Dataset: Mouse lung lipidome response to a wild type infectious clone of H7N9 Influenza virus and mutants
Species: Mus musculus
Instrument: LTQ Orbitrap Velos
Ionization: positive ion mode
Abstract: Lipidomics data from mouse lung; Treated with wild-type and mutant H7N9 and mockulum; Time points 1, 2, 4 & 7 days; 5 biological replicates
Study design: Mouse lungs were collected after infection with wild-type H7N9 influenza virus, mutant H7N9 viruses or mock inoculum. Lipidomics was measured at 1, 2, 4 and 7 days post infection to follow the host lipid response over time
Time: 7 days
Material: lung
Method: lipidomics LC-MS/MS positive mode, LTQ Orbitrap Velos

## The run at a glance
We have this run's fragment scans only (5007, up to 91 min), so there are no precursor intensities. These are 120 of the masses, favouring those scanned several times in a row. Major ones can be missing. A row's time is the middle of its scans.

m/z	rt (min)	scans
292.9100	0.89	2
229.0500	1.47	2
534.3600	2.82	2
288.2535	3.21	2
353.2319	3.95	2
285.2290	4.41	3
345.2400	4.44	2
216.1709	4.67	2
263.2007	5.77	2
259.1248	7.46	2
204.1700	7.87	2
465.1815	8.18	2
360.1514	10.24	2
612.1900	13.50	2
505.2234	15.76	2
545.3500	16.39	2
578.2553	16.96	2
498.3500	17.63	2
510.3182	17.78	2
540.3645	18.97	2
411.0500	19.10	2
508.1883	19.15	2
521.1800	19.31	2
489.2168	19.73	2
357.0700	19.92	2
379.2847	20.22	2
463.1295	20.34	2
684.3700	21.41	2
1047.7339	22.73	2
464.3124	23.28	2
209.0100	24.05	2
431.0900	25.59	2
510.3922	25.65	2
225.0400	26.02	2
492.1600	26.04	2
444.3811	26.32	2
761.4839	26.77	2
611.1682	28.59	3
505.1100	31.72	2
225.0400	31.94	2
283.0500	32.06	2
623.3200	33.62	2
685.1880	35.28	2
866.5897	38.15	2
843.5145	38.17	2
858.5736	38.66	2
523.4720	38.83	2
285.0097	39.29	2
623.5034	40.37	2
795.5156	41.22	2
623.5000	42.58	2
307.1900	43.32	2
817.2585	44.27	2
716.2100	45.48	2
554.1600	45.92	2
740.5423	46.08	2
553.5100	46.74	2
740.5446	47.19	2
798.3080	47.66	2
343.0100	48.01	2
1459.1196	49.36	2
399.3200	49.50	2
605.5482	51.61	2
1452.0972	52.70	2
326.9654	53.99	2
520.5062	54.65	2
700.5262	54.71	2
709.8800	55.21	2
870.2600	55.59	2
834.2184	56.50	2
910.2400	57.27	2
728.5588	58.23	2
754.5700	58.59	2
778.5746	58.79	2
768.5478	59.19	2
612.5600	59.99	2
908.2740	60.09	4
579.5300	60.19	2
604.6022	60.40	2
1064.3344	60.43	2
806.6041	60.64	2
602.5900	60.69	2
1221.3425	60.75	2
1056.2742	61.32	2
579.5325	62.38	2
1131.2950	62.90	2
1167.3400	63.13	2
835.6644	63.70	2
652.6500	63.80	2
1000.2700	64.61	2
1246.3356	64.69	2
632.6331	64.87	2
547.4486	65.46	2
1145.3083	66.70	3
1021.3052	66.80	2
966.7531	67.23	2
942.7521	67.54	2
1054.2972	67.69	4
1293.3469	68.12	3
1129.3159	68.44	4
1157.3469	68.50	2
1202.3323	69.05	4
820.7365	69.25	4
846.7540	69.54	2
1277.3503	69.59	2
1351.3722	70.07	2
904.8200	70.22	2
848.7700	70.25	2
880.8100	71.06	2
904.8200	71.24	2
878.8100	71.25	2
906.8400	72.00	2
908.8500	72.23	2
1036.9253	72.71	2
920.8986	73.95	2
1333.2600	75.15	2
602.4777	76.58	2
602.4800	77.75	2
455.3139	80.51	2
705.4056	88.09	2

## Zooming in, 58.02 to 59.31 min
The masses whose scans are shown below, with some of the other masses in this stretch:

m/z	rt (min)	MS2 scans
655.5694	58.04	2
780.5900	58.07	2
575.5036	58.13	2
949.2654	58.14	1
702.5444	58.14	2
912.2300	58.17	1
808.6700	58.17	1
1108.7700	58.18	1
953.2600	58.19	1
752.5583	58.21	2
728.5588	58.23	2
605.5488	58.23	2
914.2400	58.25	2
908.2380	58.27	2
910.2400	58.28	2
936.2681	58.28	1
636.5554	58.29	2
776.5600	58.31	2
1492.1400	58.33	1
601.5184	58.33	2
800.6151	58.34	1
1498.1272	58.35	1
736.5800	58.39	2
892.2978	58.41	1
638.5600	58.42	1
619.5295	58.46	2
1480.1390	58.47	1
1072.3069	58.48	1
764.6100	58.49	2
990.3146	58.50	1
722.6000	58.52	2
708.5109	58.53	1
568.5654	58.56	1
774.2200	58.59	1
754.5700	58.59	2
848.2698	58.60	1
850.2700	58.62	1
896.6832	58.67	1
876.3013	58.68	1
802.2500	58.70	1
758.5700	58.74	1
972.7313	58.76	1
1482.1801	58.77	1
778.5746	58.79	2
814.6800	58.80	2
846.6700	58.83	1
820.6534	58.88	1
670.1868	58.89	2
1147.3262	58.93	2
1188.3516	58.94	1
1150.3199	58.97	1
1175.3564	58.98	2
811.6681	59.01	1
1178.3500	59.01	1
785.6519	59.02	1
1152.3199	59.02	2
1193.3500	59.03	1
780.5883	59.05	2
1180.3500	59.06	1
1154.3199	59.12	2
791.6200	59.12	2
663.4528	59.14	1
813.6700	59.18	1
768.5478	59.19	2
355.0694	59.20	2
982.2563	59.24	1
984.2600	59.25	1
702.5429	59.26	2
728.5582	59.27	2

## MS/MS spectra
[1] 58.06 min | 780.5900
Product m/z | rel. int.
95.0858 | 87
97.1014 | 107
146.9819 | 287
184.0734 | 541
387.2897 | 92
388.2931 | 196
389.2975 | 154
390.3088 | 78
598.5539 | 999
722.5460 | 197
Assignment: Tentative composition C45H83NO7P+.

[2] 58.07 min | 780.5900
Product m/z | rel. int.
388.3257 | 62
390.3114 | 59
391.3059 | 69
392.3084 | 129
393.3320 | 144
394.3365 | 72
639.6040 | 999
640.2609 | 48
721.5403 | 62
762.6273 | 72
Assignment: Tentative composition C45H83NO7P+. This scan alone may not settle the call.

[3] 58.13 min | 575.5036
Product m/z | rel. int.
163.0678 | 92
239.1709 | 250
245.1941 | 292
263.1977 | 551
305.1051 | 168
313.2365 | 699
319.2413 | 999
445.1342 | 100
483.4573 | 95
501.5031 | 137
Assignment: Losses from the precursor: C2H2O3 to 501.5031. Composition C37H67O4+; not identified further. This scan alone may not settle the call. Much of the strong signal is not assigned to this ion.

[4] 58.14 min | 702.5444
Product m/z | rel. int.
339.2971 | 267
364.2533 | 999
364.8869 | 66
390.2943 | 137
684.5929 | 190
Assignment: Tentative composition C39H77NO7P+. Estimated probability 0.84. Class: Glycerophospholipids. This scan alone may not settle the call.

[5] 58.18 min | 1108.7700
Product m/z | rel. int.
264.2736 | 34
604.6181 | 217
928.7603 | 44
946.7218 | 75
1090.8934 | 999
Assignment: Tentative composition C58H110NO18+. This scan alone may not settle the call. Much of the strong signal is not assigned to this ion.

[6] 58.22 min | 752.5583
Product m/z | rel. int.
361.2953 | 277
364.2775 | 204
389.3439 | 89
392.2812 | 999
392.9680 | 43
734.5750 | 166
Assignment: Tentatively the lipid PE O-38:5 (C43H78NO7P, [M+H]+). Estimated probability 0.59.

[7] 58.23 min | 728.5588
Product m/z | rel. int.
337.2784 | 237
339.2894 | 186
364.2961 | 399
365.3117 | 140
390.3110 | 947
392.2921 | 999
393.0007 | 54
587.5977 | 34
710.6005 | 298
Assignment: Tentative composition C41H79NO7P+. This scan alone may not settle the call. Estimated probability 0.75.

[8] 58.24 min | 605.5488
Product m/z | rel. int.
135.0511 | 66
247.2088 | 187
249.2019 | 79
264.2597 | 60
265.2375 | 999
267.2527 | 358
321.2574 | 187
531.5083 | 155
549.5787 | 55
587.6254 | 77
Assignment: Composition C39H73O4+; not identified further. This scan alone may not settle the call.

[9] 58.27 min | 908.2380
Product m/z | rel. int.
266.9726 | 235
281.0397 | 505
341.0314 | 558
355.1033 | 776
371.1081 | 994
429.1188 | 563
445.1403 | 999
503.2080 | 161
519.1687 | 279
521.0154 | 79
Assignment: Likely siloxane background ion. This scan alone may not settle the call. Estimated probability 0.93.

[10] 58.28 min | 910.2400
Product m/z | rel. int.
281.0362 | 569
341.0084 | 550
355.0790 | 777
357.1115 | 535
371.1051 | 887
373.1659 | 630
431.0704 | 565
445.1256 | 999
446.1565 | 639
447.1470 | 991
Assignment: Likely siloxane background ion. This scan alone may not settle the call. Estimated probability 0.93.

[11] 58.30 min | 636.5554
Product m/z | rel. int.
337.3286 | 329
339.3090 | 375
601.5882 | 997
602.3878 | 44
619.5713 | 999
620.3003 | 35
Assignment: Likely inorganic or metal-containing ion. Estimated probability 0.80.

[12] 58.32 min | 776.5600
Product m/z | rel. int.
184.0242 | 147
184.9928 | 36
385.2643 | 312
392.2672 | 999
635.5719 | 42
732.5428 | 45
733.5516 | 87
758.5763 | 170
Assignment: Tentative composition C45H79NO7P+. This scan alone may not settle the call. Estimated probability 0.83.

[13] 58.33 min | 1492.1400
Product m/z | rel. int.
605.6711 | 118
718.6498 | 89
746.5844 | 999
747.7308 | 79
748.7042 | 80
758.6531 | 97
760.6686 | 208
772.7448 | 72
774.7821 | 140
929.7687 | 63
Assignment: Tentative composition C82H161N2O16P2+. Another ion of the same compound would help confirm this. Much of the strong signal is not assigned to this ion.

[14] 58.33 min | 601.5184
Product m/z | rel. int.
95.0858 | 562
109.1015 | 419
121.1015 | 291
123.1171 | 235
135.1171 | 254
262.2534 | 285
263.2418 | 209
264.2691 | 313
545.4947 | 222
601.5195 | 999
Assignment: Ion C39H69O4+, likely [M+H-H2O]+ of C39H70O5; structure open. Estimated probability 0.83.

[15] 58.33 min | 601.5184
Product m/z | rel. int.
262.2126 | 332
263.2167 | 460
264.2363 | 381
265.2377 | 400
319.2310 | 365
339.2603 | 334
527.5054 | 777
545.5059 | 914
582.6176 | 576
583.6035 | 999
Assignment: Tentative composition C39H69O4+. This scan alone may not settle the call. Much of the strong signal is not assigned to this ion.

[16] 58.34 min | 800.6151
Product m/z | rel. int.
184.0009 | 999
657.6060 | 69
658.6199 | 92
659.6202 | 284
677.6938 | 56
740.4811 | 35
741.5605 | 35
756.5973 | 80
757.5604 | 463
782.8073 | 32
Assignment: Tentatively the lipid PE 40:2 (C45H86NO8P, [M+H]+). This scan alone may not settle the call. Estimated probability 0.65.

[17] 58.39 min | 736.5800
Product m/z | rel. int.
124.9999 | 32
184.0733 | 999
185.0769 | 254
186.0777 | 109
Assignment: Tentatively the lipid PC O-32:0;O (C40H82NO8P, [M+H]+). Estimated probability 0.83.

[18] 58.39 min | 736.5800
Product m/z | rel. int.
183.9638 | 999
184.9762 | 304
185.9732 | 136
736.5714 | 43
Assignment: Tentatively the lipid PC O-32:0;O (C40H82NO8P, [M+H]+). This scan alone may not settle the call. Estimated probability 0.77.

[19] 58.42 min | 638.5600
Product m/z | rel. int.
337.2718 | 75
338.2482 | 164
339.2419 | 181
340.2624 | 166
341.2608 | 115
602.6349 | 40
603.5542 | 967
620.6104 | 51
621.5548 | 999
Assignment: Likely inorganic or metal-containing ion. Estimated probability 0.80.

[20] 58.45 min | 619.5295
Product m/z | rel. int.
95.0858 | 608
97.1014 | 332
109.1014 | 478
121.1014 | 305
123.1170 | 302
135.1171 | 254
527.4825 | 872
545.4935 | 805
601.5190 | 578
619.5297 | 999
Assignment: Losses from the precursor: H2O to 601.5190. Ion C39H71O5+, likely [M+H]+ of C39H70O5; structure open. Estimated probability 0.84.

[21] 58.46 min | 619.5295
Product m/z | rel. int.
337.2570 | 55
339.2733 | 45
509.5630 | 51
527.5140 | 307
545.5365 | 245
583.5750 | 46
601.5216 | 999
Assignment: Losses from the precursor: H2O to 601.5216. Ion C39H71O5+, likely [M+H]+ of C39H70O5; structure open. Estimated probability 0.86. Class: Glycerolipids.

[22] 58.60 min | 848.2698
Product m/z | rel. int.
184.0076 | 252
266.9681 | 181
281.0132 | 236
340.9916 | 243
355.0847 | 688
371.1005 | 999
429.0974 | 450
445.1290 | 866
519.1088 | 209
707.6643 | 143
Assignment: Likely siloxane background ion. This scan alone may not settle the call. Estimated probability 0.93.

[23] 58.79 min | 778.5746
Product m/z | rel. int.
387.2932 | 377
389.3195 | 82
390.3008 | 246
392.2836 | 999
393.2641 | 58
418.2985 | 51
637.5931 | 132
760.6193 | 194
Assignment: Tentatively the lipid PE 40:4 (C45H82NO8P, [M+H-H2O]+). This scan alone may not settle the call. Estimated probability 0.68.

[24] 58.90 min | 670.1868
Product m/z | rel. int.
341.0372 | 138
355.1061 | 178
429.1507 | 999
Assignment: Likely siloxane background ion. This scan alone may not settle the call. Estimated probability 0.93.

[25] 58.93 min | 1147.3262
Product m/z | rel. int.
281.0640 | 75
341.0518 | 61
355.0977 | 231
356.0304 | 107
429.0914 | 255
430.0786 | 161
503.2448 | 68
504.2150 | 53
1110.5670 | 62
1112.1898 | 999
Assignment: Tentative composition C54H60NaO26+. Much of the strong signal is not assigned to this ion.

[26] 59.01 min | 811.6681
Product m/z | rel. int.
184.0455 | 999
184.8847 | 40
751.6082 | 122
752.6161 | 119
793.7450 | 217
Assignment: Tentative composition C47H92N2O6P+. Another ion of the same compound would help confirm this. Much of the strong signal is not assigned to this ion.

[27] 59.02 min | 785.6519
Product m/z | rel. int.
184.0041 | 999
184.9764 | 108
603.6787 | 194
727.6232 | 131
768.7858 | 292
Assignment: Tentative composition C45H90N2O6P+.

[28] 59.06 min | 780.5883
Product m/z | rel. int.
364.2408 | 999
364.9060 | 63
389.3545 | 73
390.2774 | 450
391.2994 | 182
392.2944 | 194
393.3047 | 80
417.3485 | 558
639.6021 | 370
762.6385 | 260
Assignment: Tentative composition C45H83NO7P+. Estimated probability 0.76. Class: Glycerophospholipids.

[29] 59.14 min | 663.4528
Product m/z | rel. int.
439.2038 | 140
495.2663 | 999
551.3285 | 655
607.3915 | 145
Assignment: Losses from the precursor: C4H8 to 607.3915. Likely Tris(2,4-di-tert-butylphenyl)phosphate, CC(C)(C)c1ccc(OP(=O)(Oc2ccc(C(C)(C)C)cc2C(C)(C)C)Oc2ccc(C(C)(C)C)cc2C(C)(C)C)c(C(C)(C)C)c1 (C42H63O4P, [M+H]+). Estimated probability 0.80. Class: Organic phosphoric acids and derivatives.
Structure candidates for C42H63O4P [M+H]+, most likely first: 80% Tris(2,4-di-tert-butylphenyl)phosphate, CC(C)(C)c1ccc(OP(=O)(Oc2ccc(C(C)(C)C)cc2C(C)(C)C)Oc2ccc(C(C)(C)C)cc2C(C)(C)C)c(C(C)(C)C)c1; 4% tris(3,5-ditert-butylphenyl) phosphate, CC(C)(C)c1cc(OP(=O)(Oc2cc(C(C)(C)C)cc(C(C)(C)C)c2)Oc2cc(C(C)(C)C)cc(C(C)(C)C)c2)cc(C(C)(C)C)c1; 16% not listed

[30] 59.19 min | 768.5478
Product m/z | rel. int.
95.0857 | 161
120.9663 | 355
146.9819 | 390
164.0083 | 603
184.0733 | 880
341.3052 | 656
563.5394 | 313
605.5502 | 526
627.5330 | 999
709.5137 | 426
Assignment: Fragments with one fitting formula: 95.0857 C7H11+.

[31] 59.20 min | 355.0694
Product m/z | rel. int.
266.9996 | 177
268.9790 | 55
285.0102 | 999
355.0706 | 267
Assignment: Likely siloxane background ion. Estimated probability 0.95.

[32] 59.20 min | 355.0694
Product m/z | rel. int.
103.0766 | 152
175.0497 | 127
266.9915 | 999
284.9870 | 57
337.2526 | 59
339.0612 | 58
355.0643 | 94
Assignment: Likely siloxane background ion. This scan alone may not settle the call. Estimated probability 0.93.

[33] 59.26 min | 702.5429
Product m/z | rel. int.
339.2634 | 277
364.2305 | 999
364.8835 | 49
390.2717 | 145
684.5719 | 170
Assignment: Composition C39H77NO7P+; not identified further. Estimated probability 0.97. Class: Glycerophospholipids. This scan alone may not settle the call.

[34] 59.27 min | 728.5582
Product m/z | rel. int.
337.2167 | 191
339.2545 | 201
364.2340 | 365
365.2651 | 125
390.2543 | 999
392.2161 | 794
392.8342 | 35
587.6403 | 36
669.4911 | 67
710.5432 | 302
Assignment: Tentative composition C41H79NO7P+.

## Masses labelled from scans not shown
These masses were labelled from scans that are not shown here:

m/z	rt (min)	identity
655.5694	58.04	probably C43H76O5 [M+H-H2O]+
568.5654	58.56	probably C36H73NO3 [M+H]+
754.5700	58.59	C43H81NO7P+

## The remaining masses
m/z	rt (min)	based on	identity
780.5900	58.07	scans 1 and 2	tentatively C45H83NO7P+
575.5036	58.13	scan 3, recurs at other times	probably C37H67O4+ (the spectrum may be mixed) (perhaps background, or a peak's tail)
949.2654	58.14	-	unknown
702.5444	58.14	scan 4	tentatively C39H77NO7P+
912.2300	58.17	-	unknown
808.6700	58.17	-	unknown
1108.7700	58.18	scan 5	tentatively C58H110NO18+ (the spectrum may be mixed)
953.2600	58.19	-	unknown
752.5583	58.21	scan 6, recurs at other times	tentatively PE O-38:5, C43H78NO7P [M+H]+ (perhaps background, or a peak's tail)
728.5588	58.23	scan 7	tentatively C41H79NO7P+
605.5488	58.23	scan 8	probably C39H73O4+
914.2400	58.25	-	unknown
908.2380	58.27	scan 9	probably a siloxane background ion
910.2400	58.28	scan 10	probably a siloxane background ion
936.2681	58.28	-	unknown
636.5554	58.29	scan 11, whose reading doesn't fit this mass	unknown
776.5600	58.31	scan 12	tentatively C45H79NO7P+
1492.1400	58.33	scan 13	tentatively C82H161N2O16P2+ (the spectrum may be mixed)
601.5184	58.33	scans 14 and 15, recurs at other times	probably C39H70O5 [M+H-H2O]+ (perhaps background, or a peak's tail)
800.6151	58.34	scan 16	tentatively PE 40:2, C45H86NO8P [M+H]+
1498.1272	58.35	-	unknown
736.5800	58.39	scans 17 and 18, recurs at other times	tentatively PC O-32:0;O, C40H82NO8P [M+H]+ (perhaps background, or a peak's tail)
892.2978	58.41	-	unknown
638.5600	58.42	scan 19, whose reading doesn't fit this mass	unknown
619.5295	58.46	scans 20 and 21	probably C39H70O5 [M+H]+
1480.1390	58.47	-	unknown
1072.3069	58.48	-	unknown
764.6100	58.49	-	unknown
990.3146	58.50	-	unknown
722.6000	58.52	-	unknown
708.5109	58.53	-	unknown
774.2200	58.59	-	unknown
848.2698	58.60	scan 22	probably a siloxane background ion
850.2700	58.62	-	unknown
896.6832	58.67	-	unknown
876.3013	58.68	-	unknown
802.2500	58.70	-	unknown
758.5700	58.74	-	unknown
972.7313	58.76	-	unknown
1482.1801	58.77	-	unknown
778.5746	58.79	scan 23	tentatively PE 40:4, C45H82NO8P [M+H-H2O]+
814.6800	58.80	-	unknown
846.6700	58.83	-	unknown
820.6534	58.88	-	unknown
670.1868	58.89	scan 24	probably a siloxane background ion
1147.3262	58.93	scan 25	tentatively C54H60NaO26+ (the spectrum may be mixed)
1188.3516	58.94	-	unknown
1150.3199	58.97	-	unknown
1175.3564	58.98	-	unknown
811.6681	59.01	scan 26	tentatively C47H92N2O6P+ (the spectrum may be mixed)
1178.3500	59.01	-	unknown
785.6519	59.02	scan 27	tentatively C45H90N2O6P+
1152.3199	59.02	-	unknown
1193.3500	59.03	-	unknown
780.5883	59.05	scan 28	tentatively C45H83NO7P+
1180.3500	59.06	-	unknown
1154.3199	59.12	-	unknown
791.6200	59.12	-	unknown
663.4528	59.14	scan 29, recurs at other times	likely Tris(2,4-di-tert-butylphenyl)phosphate, C42H63O4P [M+H]+, usually a lab contaminant (perhaps background, or a peak's tail)
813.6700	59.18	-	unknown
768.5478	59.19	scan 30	unknown
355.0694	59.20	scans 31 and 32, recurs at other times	probably a siloxane background ion (perhaps background, or a peak's tail)
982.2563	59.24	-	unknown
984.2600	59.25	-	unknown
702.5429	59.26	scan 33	probably C39H77NO7P+
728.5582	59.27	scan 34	tentatively C41H79NO7P+